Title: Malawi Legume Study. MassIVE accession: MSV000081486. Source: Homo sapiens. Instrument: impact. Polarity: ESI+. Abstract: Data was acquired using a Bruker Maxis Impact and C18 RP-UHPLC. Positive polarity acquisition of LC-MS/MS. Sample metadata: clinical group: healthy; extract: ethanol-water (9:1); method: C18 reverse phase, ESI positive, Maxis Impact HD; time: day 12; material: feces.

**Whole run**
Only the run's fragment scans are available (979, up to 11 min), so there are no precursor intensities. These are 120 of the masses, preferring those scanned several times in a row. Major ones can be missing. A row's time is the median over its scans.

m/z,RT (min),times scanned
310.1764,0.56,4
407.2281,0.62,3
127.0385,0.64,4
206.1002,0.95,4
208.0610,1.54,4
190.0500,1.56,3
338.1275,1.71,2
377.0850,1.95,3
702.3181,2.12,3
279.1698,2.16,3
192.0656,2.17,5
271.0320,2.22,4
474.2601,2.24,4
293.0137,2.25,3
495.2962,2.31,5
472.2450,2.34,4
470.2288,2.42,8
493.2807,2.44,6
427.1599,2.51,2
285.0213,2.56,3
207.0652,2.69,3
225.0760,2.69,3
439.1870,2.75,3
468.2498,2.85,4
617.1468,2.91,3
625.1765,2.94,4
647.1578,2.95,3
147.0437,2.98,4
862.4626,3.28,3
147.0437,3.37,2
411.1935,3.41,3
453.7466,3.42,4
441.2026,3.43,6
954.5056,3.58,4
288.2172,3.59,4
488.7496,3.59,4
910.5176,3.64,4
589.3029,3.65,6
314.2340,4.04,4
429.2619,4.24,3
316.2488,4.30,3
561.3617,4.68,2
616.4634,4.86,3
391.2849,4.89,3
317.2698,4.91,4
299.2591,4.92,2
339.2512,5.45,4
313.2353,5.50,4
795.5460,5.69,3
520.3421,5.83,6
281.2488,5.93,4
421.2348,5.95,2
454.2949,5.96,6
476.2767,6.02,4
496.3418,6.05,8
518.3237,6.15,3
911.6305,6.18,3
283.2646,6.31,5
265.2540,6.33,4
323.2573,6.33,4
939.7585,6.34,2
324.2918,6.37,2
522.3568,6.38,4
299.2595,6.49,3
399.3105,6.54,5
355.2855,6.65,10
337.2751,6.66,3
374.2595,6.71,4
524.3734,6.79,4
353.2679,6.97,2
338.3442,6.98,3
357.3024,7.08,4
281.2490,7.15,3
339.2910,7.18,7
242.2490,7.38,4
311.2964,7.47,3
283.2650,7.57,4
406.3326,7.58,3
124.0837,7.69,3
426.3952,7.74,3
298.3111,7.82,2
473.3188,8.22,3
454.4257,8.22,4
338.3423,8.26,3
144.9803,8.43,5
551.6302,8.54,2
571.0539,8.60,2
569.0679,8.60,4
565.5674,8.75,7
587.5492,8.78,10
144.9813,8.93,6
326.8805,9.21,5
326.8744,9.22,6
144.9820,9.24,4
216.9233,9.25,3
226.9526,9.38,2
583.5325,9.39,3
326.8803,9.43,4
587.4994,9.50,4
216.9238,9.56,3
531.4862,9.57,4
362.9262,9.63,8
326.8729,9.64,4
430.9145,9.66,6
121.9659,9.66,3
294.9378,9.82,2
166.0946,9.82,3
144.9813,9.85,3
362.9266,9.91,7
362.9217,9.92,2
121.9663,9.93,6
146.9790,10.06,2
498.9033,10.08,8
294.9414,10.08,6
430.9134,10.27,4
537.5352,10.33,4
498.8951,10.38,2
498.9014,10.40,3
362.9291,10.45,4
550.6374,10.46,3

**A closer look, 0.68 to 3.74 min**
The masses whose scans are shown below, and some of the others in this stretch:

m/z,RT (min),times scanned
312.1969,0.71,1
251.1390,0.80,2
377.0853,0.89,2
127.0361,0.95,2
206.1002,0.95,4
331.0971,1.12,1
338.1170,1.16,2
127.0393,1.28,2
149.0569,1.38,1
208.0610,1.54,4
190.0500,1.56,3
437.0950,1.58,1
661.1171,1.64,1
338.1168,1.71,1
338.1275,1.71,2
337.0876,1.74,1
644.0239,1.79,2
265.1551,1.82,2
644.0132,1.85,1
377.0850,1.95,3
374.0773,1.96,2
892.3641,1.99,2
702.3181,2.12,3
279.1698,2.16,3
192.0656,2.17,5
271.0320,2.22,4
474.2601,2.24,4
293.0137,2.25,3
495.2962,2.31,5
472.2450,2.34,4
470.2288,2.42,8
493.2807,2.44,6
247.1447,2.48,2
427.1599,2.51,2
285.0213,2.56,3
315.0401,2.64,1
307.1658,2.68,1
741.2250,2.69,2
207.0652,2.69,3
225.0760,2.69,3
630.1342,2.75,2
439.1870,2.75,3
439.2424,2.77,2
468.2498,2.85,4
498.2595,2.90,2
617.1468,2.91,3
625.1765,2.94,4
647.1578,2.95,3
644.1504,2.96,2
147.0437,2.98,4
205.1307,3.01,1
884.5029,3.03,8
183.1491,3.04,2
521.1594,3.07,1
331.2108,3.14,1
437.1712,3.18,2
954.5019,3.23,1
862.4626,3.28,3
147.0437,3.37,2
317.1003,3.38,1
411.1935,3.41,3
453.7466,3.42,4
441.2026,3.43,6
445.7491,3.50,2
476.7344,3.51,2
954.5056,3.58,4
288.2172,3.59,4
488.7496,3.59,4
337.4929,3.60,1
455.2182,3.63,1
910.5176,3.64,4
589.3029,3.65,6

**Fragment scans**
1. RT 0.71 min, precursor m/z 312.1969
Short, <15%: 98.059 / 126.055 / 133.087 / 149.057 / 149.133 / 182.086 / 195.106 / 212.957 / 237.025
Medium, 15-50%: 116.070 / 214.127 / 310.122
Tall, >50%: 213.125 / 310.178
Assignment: Best ion formula, uncertain: C20H26NO2+.

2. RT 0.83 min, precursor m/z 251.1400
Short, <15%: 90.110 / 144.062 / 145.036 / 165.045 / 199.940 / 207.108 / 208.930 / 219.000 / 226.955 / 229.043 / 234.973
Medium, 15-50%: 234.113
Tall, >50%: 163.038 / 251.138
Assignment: C13H19N2O3+; most likely C13H18N2O3 as [M+H]+. No structure assigned. Confidence 0.95.
Structure candidates for C13H18N2O3 [M+H]+, most likely first: Caffeoyl putrescin, NCCCCNC(=O)C=Cc1ccc(O)c(O)c1 31%; none of these 69%
Fragment ions: 163.038: C9H7O3+; 234.113: C13H16NO3+; 251.138: C13H19N2O3+ (precursor)

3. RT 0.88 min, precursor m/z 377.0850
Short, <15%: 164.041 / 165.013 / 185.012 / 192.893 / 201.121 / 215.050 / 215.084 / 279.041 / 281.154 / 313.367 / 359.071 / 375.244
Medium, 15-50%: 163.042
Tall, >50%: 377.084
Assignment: Best ion formula, uncertain: C16H18NaO9+. This scan alone may not settle the call.

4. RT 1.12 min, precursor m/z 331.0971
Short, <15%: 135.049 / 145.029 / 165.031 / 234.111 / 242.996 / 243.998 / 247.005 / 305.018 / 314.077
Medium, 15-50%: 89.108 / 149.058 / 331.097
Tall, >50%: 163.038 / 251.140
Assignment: Precursor loses SO3 to 251.140. Small ions: 89.108 C4H13N2+.

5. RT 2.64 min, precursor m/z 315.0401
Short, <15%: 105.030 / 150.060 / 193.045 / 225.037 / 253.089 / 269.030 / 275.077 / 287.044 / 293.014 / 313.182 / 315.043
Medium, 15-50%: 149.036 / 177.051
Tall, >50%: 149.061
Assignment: Precursor loses CO to 287.044.

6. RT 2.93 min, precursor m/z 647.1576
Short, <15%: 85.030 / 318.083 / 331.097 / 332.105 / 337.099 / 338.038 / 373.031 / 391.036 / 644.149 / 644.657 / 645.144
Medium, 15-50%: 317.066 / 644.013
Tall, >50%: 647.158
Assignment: Ion formula C28H32NaO16+; adduct and structure open.

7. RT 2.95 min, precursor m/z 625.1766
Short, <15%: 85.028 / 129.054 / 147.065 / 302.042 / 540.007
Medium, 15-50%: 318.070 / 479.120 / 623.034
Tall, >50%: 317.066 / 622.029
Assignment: Ion formula C28H33O16+; adduct and structure open. This ion alone may not settle the call.

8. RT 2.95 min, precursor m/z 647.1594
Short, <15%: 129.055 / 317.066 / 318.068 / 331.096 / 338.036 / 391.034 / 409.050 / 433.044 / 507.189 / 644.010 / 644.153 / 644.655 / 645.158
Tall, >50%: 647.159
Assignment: Ion formula C28H32NaO16+; adduct and structure open. Confidence 0.96. Class: Flavonoids.
Structure candidates for C28H32O16 [M+Na]+, most likely first: COc1cc(-c2oc3cc(OC4OC(COC5OC(C)C(O)C(O)C5O)C(O)C(O)C4O)cc(O)c3c(=O)c2O)ccc1O 14%; Isorhamnetin 3-O-neohesperidoside, COc1cc(-c2oc3cc(O)cc(O)c3c(=O)c2OC2OC(CO)C(O)C(O)C2OC2OC(C)C(O)C(O)C2O)ccc1O 9%; COc1cc(-c2oc3cc(O)cc(O)c3c(=O)c2OC2OC(CO)C(OC3OC(C)C(O)C(O)C3O)C(O)C2O)ccc1O 8%; COc1c(-c2ccc(O)c(O)c2)oc2cc(OC3OC(COC4OC(C)C(O)C(O)C4O)C(O)C(O)C3O)cc(O)c2c1=O 5%; COc1ccc(-c2oc3cc(OC4OC(CO)C(O)C(O)C4OC4OC(C)C(O)C(O)C4O)cc(O)c3c(=O)c2O)cc1O 5%; none of these 59%
Fragment ions: 129.055: C6H9O3+; 317.066: C16H13O7+; 331.096: C21H15O4+; 409.050: C19H14NaO9+; 507.189: C25H31O11+; 647.159: C28H32NaO16+ (precursor)

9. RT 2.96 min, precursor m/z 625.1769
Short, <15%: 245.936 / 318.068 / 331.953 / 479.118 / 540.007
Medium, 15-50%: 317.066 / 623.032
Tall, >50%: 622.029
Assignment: Ion formula C28H33O16+; adduct and structure open. Much of the strong signal is not assigned to this ion.

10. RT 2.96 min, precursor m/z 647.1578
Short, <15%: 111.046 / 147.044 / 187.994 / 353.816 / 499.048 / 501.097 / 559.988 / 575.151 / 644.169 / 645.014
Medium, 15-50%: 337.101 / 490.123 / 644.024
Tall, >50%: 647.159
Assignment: Best ion formula, uncertain: C28H32NaO16+.

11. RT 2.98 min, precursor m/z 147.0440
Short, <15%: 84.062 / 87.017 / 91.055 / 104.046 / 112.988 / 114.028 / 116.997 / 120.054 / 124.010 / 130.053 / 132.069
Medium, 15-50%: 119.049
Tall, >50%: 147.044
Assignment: Ion formula C9H7O2+; adduct and structure open. This scan alone may not settle the call.

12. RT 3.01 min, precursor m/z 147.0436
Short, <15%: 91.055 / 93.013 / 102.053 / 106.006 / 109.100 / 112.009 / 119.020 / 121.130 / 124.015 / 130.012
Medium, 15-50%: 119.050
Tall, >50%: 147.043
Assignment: Ion formula C9H7O2+; adduct and structure open. This scan alone may not settle the call.

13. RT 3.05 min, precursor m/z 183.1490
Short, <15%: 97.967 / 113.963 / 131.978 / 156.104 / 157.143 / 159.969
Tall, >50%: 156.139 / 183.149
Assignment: C10H19N2O+; most likely C10H18N2O as [M+H]+. No structure assigned. This scan alone may not settle the call. Confidence 0.92.
Fragment ions: 156.139: C9H18NO+; 183.149: C10H19N2O+ (precursor)

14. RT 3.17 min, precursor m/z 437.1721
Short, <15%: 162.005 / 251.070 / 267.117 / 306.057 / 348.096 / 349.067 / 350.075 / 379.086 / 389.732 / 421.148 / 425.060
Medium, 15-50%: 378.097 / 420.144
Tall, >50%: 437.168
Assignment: Best ion formula, uncertain: C24H25N2O6+. This scan alone may not settle the call.

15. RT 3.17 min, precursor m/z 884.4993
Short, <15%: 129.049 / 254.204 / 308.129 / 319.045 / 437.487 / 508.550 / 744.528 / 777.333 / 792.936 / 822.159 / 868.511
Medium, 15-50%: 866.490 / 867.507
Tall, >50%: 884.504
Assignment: Best ion formula, uncertain: C45H74NO16+.

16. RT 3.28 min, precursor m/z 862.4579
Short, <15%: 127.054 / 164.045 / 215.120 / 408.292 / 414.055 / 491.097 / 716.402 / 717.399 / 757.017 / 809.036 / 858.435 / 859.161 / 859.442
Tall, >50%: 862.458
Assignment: Precursor loses C6H10O4 to 716.402. Small ions: 127.054 C10H7+.

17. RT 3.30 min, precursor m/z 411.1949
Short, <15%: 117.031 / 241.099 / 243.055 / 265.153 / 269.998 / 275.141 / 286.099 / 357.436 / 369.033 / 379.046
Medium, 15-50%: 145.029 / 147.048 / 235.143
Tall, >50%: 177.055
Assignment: C23H27N2O5+; most likely C23H26N2O5 as [M+H]+. No structure assigned. This scan alone may not settle the call. Confidence 0.88.
Structure candidates for C23H26N2O5 [M+H]+, most likely first: COc1cc(C=CC(=O)NCCCCNC(=O)C=Cc2ccc(O)cc2)ccc1O 32%; COc1ccc(C=CC(=O)NCCCCNC(=O)C=Cc2cccc(O)c2)cc1O 7%; Coumaroyl feruloylputrescine, COc1cc(C=CC(=O)N(CCCCN)C(=O)C=Cc2ccc(O)cc2)ccc1O 3%; none of these 58%
Fragment ions: 145.029: C9H5O2+; 177.055: C10H9O3+; 235.143: C13H19N2O2+; 265.153: C14H21N2O3+; 275.141: C15H19N2O3+

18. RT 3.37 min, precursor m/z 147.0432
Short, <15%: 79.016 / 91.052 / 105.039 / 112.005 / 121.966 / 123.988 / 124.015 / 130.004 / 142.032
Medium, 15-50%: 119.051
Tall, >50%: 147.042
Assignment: Ion formula C9H7O2+; adduct and structure open. This scan alone may not settle the call.

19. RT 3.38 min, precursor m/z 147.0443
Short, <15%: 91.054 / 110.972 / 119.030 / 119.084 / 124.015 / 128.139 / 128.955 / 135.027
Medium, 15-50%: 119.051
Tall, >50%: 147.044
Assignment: Ion formula C9H7O2+; adduct and structure open.

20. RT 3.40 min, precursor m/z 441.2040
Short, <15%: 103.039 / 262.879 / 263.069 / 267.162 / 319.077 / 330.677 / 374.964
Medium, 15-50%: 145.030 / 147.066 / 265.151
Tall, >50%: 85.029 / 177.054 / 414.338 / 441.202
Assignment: Likely Diferuloyl putrescine, COc1cc(C=CC(=O)NCCCCNC(=O)C=Cc2ccc(O)c(OC)c2)ccc1O or a close isomer (C24H28N2O6, [M+H]+). Confidence 0.76. Class: Cinnamic acids and derivatives.
Structure candidates for C24H28N2O6 [M+H]+, most likely first: Diferuloyl putrescine, COc1cc(C=CC(=O)NCCCCNC(=O)C=Cc2ccc(O)c(OC)c2)ccc1O 47%; none of these 53%
Fragment ions: 85.029: C4H5O2+; 103.039: C4H7O3+; 147.066: C6H11O4+; 177.054: C10H9O3+; 263.069: C17H11O3+; 267.162: C18H21NO+•; 441.202: C24H29N2O6+ (precursor)

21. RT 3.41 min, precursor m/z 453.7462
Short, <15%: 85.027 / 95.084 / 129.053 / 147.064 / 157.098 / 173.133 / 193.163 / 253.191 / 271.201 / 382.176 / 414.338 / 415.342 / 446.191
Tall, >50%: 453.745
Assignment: Small ions: 173.133 C13H17+.

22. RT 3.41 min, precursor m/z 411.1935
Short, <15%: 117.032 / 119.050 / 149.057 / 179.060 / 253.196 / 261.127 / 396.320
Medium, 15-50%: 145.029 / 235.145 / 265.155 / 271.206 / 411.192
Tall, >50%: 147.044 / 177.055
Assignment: [M+H]+ of C23H26N2O5, probably COc1cc(C=CC(=O)NCCCCNC(=O)C=Cc2ccc(O)cc2)ccc1O. Confidence 0.70. Class: Cinnamic acids and derivatives.
Structure candidates for C23H26N2O5 [M+H]+, most likely first: COc1cc(C=CC(=O)NCCCCNC(=O)C=Cc2ccc(O)cc2)ccc1O 70%; Coumaroyl feruloylputrescine, COc1cc(C=CC(=O)N(CCCCN)C(=O)C=Cc2ccc(O)cc2)ccc1O 4%; none of these 26%
Fragment ions: 119.050: C8H7O+; 145.029: C9H5O2+; 147.044: C9H7O2+ coumaroyl acylium; 177.055: C10H9O3+ feruloyl acylium; 235.145: C13H19N2O2+; 253.196: C19H25+; 261.127: C19H17O+; 265.155: C14H21N2O3+; 411.192: C23H27N2O5+ (precursor)

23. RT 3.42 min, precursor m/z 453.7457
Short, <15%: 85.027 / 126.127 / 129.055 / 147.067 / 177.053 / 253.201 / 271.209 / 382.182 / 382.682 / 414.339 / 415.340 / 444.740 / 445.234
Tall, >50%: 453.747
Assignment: Small ions: 126.127 C8H16N+.

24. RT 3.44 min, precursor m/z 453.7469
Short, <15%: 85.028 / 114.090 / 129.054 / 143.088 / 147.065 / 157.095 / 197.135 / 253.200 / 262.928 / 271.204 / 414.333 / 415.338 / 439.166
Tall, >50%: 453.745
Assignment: Small ions: 85.028 C4H5O2+.

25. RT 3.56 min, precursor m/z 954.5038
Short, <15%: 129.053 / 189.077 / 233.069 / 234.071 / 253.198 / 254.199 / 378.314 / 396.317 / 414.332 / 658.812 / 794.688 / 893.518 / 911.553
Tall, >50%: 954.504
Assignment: Ion formula C48H76NO18+; adduct and structure open. This scan alone may not settle the call.

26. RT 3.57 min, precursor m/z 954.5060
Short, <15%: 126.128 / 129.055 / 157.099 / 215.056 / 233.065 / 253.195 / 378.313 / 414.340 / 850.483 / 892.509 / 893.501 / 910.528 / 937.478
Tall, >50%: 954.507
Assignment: Best ion formula, uncertain: C48H76NO18+. Confidence 0.59.
Fragment ions: 126.128: C8H16N+; 129.055: C6H9O3+; 215.056: C9H11O6+; 233.065: C9H13O7+; 253.195: C19H25+; 378.313: C27H40N+; 850.483: C41H72NO17+; 892.509: C47H74NO15+; 937.478: C48H73O18+; 954.507: C48H76NO18+ (precursor)

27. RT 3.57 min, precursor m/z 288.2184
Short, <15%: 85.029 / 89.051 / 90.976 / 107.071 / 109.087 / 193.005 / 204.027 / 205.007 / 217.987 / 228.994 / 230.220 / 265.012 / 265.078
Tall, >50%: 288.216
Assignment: Ion formula C15H30NO4+; adduct and structure open. This scan alone may not settle the call.

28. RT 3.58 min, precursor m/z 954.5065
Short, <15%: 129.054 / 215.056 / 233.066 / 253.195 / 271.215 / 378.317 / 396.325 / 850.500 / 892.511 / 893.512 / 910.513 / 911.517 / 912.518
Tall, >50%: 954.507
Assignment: C48H76NO18+; most likely C48H75NO18 as [M+H]+. No structure assigned. Confidence 0.87. Class: Steroids and steroid derivatives.
Fragment ions: 129.054: C6H9O3+; 215.056: C9H11O6+; 233.066: C9H13O7+; 253.195: C19H25+; 378.317: C27H40N+; 396.325: C27H42NO+; 850.500: C46H74O14+•; 893.512: C47H75NO15+•; 910.513: C47H76NO16+; 954.507: C48H76NO18+ (precursor)

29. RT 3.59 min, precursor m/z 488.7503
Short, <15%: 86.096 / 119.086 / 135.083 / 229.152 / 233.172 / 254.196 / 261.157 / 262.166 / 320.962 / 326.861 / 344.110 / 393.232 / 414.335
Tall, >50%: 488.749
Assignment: Small ions: 119.086 C9H11+, 86.096 C5H12N+. Often a marker: 86.096 (leucine or isoleucine immonium); isomers are possible.

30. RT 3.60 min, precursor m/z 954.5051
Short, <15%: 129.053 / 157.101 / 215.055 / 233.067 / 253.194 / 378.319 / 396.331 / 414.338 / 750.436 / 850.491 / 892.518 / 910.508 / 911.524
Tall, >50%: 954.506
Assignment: C48H76NO18+; most likely C48H75NO18 as [M+H]+. No structure assigned. Confidence 0.85. Class: Steroids and steroid derivatives. This scan alone may not settle the call.
Fragment ions: 157.101: C12H13+; 215.055: C9H11O6+; 233.067: C9H13O7+; 253.194: C19H25+; 378.319: C20H44NO5+; 414.338: C27H44NO2+; 750.436: C40H64NO12+; 850.491: C45H72NO14+; 954.506: C48H76NO18+ (precursor)

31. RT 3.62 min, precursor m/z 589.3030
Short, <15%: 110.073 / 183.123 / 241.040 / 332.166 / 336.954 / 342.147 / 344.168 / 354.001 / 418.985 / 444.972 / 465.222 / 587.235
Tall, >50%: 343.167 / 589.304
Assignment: C33H41N4O6+; most likely C33H40N4O6 as [M+H]+. No structure assigned. Confidence 0.76. Class: Tetrapyrroles and derivatives.
Structure candidates for C33H40N4O6 [M+H]+, most likely first: C=CC1=C(C)C(CC2=NC(=Cc3[nH]c(CC4NC(=O)C(C)=C4CC)c(C)c3CCC(=O)O)C(CCC(=O)O)=C2C)NC1=O 44%; C=CC1=C(C)C(=O)NC1CC1=NC(=Cc2[nH]c(CC3NC(=O)C(CC)=C3C)c(C)c2CCC(=O)O)C(CCC(=O)O)=C1C 7%; none of these 49%
Fragment ions: 183.123: C8H15N4O+; 332.166: C22H22NO2+; 589.304: C33H41N4O6+ (precursor)

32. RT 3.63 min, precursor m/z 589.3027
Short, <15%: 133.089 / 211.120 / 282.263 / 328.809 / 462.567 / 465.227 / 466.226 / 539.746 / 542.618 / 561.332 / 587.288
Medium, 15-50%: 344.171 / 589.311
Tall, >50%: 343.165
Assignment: C33H41N4O6+; most likely C33H40N4O6 as [M+H]+. No structure assigned. Confidence 0.76. Class: Tetrapyrroles and derivatives.
Structure candidates for C33H40N4O6 [M+H]+, most likely first: C=CC1=C(C)C(CC2=NC(=Cc3[nH]c(CC4NC(=O)C(C)=C4CC)c(C)c3CCC(=O)O)C(CCC(=O)O)=C2C)NC1=O 44%; C=CC1=C(C)C(=O)NC1CC1=NC(=Cc2[nH]c(CC3NC(=O)C(CC)=C3C)c(C)c2CCC(=O)O)C(CCC(=O)O)=C1C 5%; none of these 51%
Fragment ions: 343.165: C19H23N2O4+; 465.227: C28H33O6+

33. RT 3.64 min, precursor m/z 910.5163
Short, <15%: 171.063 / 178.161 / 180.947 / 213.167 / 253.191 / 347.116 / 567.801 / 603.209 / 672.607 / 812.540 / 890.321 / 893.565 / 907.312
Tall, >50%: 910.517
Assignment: Best ion formula, uncertain: C47H76NO16+.

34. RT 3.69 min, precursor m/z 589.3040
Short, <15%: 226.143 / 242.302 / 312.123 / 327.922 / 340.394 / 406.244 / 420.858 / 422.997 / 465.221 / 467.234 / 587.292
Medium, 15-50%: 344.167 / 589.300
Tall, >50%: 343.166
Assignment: C33H41N4O6+; most likely C33H40N4O6 as [M+H]+. No structure assigned. Confidence 0.75. Class: Tetrapyrroles and derivatives.
Structure candidates for C33H40N4O6 [M+H]+, most likely first: C=CC1=C(C)C(CC2=NC(=Cc3[nH]c(CC4NC(=O)C(C)=C4CC)c(C)c3CCC(=O)O)C(CCC(=O)O)=C2C)NC1=O 48%; C=CC1=C(C)C(=O)NC1CC1=NC(=Cc2[nH]c(CC3NC(=O)C(CC)=C3C)c(C)c2CCC(=O)O)C(CCC(=O)O)=C1C 6%; none of these 46%
Fragment ions: 226.143: C12H20NO3+; 312.123: C18H18NO4+; 343.166: C19H23N2O4+; 467.234: C30H31N2O3+; 589.300: C33H41N4O6+ (precursor)

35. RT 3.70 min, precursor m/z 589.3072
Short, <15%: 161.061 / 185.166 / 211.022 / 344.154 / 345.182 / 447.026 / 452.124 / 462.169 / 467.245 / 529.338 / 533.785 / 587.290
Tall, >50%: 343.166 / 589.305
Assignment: C33H41N4O6+; most likely C33H40N4O6 as [M+H]+. No structure assigned. This scan alone may not settle the call. Confidence 0.70.
Structure candidates for C33H40N4O6 [M+H]+, most likely first: C=CC1=C(C)C(CC2=NC(=Cc3[nH]c(CC4NC(=O)C(C)=C4CC)c(C)c3CCC(=O)O)C(CCC(=O)O)=C2C)NC1=O 30%; C=CC1=C(C)C(=O)NC1CC1=NC(=Cc2[nH]c(CC3NC(=O)C(CC)=C3C)c(C)c2CCC(=O)O)C(CCC(=O)O)=C1C 4%; none of these 66%
Fragment ions: 185.166: C10H21N2O+; 211.022: C9H7O6+; 343.166: C19H23N2O4+; 589.305: C33H41N4O6+ (precursor)

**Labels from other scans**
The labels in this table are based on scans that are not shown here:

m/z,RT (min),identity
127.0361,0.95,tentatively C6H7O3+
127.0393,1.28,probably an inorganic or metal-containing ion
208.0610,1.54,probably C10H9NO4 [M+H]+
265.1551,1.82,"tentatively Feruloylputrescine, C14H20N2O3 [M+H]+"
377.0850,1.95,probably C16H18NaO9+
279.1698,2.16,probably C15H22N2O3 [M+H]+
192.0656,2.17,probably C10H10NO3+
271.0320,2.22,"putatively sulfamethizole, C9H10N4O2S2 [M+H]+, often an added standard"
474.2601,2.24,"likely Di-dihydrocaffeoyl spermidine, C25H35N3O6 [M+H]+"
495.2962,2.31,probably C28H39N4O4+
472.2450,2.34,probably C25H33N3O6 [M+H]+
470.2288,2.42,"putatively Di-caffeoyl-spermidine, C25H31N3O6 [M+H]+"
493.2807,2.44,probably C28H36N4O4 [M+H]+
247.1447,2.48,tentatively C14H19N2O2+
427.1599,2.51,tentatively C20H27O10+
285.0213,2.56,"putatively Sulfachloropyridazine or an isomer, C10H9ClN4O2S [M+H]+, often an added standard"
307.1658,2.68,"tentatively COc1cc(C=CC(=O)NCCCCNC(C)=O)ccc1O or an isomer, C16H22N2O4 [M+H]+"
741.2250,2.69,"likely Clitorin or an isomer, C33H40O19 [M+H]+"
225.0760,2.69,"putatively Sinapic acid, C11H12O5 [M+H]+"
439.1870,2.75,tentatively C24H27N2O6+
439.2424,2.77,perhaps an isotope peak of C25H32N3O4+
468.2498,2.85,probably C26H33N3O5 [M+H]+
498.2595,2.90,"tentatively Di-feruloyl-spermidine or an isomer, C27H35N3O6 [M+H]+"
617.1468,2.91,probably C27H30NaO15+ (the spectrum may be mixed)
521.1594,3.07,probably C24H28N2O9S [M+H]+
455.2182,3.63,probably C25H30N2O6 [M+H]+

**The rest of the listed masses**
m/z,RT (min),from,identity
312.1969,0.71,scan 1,tentatively C20H26NO2+
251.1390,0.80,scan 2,probably C13H18N2O3 [M+H]+
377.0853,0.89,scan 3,tentatively C16H18NaO9+
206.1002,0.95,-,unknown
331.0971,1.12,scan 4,unknown
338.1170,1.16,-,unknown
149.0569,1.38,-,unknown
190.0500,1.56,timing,probably [M+H-H2O]+ of the molecule that gives 208.0610 (C10H9NO4)
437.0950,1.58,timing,probably [2M+Na]+ of the molecule that gives 208.0610 (C10H9NO4)
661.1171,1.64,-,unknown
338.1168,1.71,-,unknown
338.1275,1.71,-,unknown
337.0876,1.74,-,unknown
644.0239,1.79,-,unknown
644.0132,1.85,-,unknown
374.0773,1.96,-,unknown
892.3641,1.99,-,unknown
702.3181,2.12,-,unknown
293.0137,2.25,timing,"probably [M+Na]+ of the molecule that gives 271.0320 (putatively sulfamethizole), often an added standard"
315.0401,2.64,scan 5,unknown
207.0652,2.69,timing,probably [M+H-H2O]+ of the molecule that gives 225.0760 (putatively Sinapic acid)
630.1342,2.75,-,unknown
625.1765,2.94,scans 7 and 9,probably C28H33O16+
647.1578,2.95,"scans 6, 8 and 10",probably C28H32NaO16+
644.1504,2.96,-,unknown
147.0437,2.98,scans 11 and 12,probably C9H7O2+
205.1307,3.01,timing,probably [M+Na]+ of the molecule that gives 183.1491 (C10H18N2O)
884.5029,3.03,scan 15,tentatively C45H74NO16+
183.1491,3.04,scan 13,probably C10H18N2O [M+H]+
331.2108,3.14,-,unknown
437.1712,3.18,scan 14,tentatively C24H25N2O6+
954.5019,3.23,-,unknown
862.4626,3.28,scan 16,unknown
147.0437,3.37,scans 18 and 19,probably C9H7O2+
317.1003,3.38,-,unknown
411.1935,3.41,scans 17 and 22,"likely COc1cc(C=CC(=O)NCCCCNC(=O)C=Cc2ccc(O)cc2)ccc1O, C23H26N2O5 [M+H]+"
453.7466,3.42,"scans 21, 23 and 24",unknown
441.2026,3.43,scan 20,"likely Diferuloyl putrescine or an isomer, C24H28N2O6 [M+H]+"
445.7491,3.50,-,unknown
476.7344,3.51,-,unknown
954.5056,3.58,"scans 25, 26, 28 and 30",probably C48H75NO18 [M+H]+
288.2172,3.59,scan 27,probably C15H30NO4+
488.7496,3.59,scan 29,unknown
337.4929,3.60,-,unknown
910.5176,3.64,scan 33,tentatively C47H76NO16+
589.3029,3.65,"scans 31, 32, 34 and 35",probably C33H40N4O6 [M+H]+

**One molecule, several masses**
- At 1.54 min, 3 masses probably come from one molecule, C10H9NO4: 208.0610 [M+H]+, 190.0500 [M+H-H2O]+ and 437.0950 [2M+Na]+.
- At 2.22 min, 2 masses probably come from one molecule, putatively sulfamethizole (C9H10N4O2S2), often an added standard: 271.0320 [M+H]+ and 293.0137 [M+Na]+.
- At 2.69 min, 2 masses probably come from one molecule, putatively Sinapic acid (C11H12O5): 225.0760 [M+H]+ and 207.0652 [M+H-H2O]+.
- At 3.04 min, 2 masses probably come from one molecule, C10H18N2O: 183.1491 [M+H]+ and 205.1307 [M+Na]+.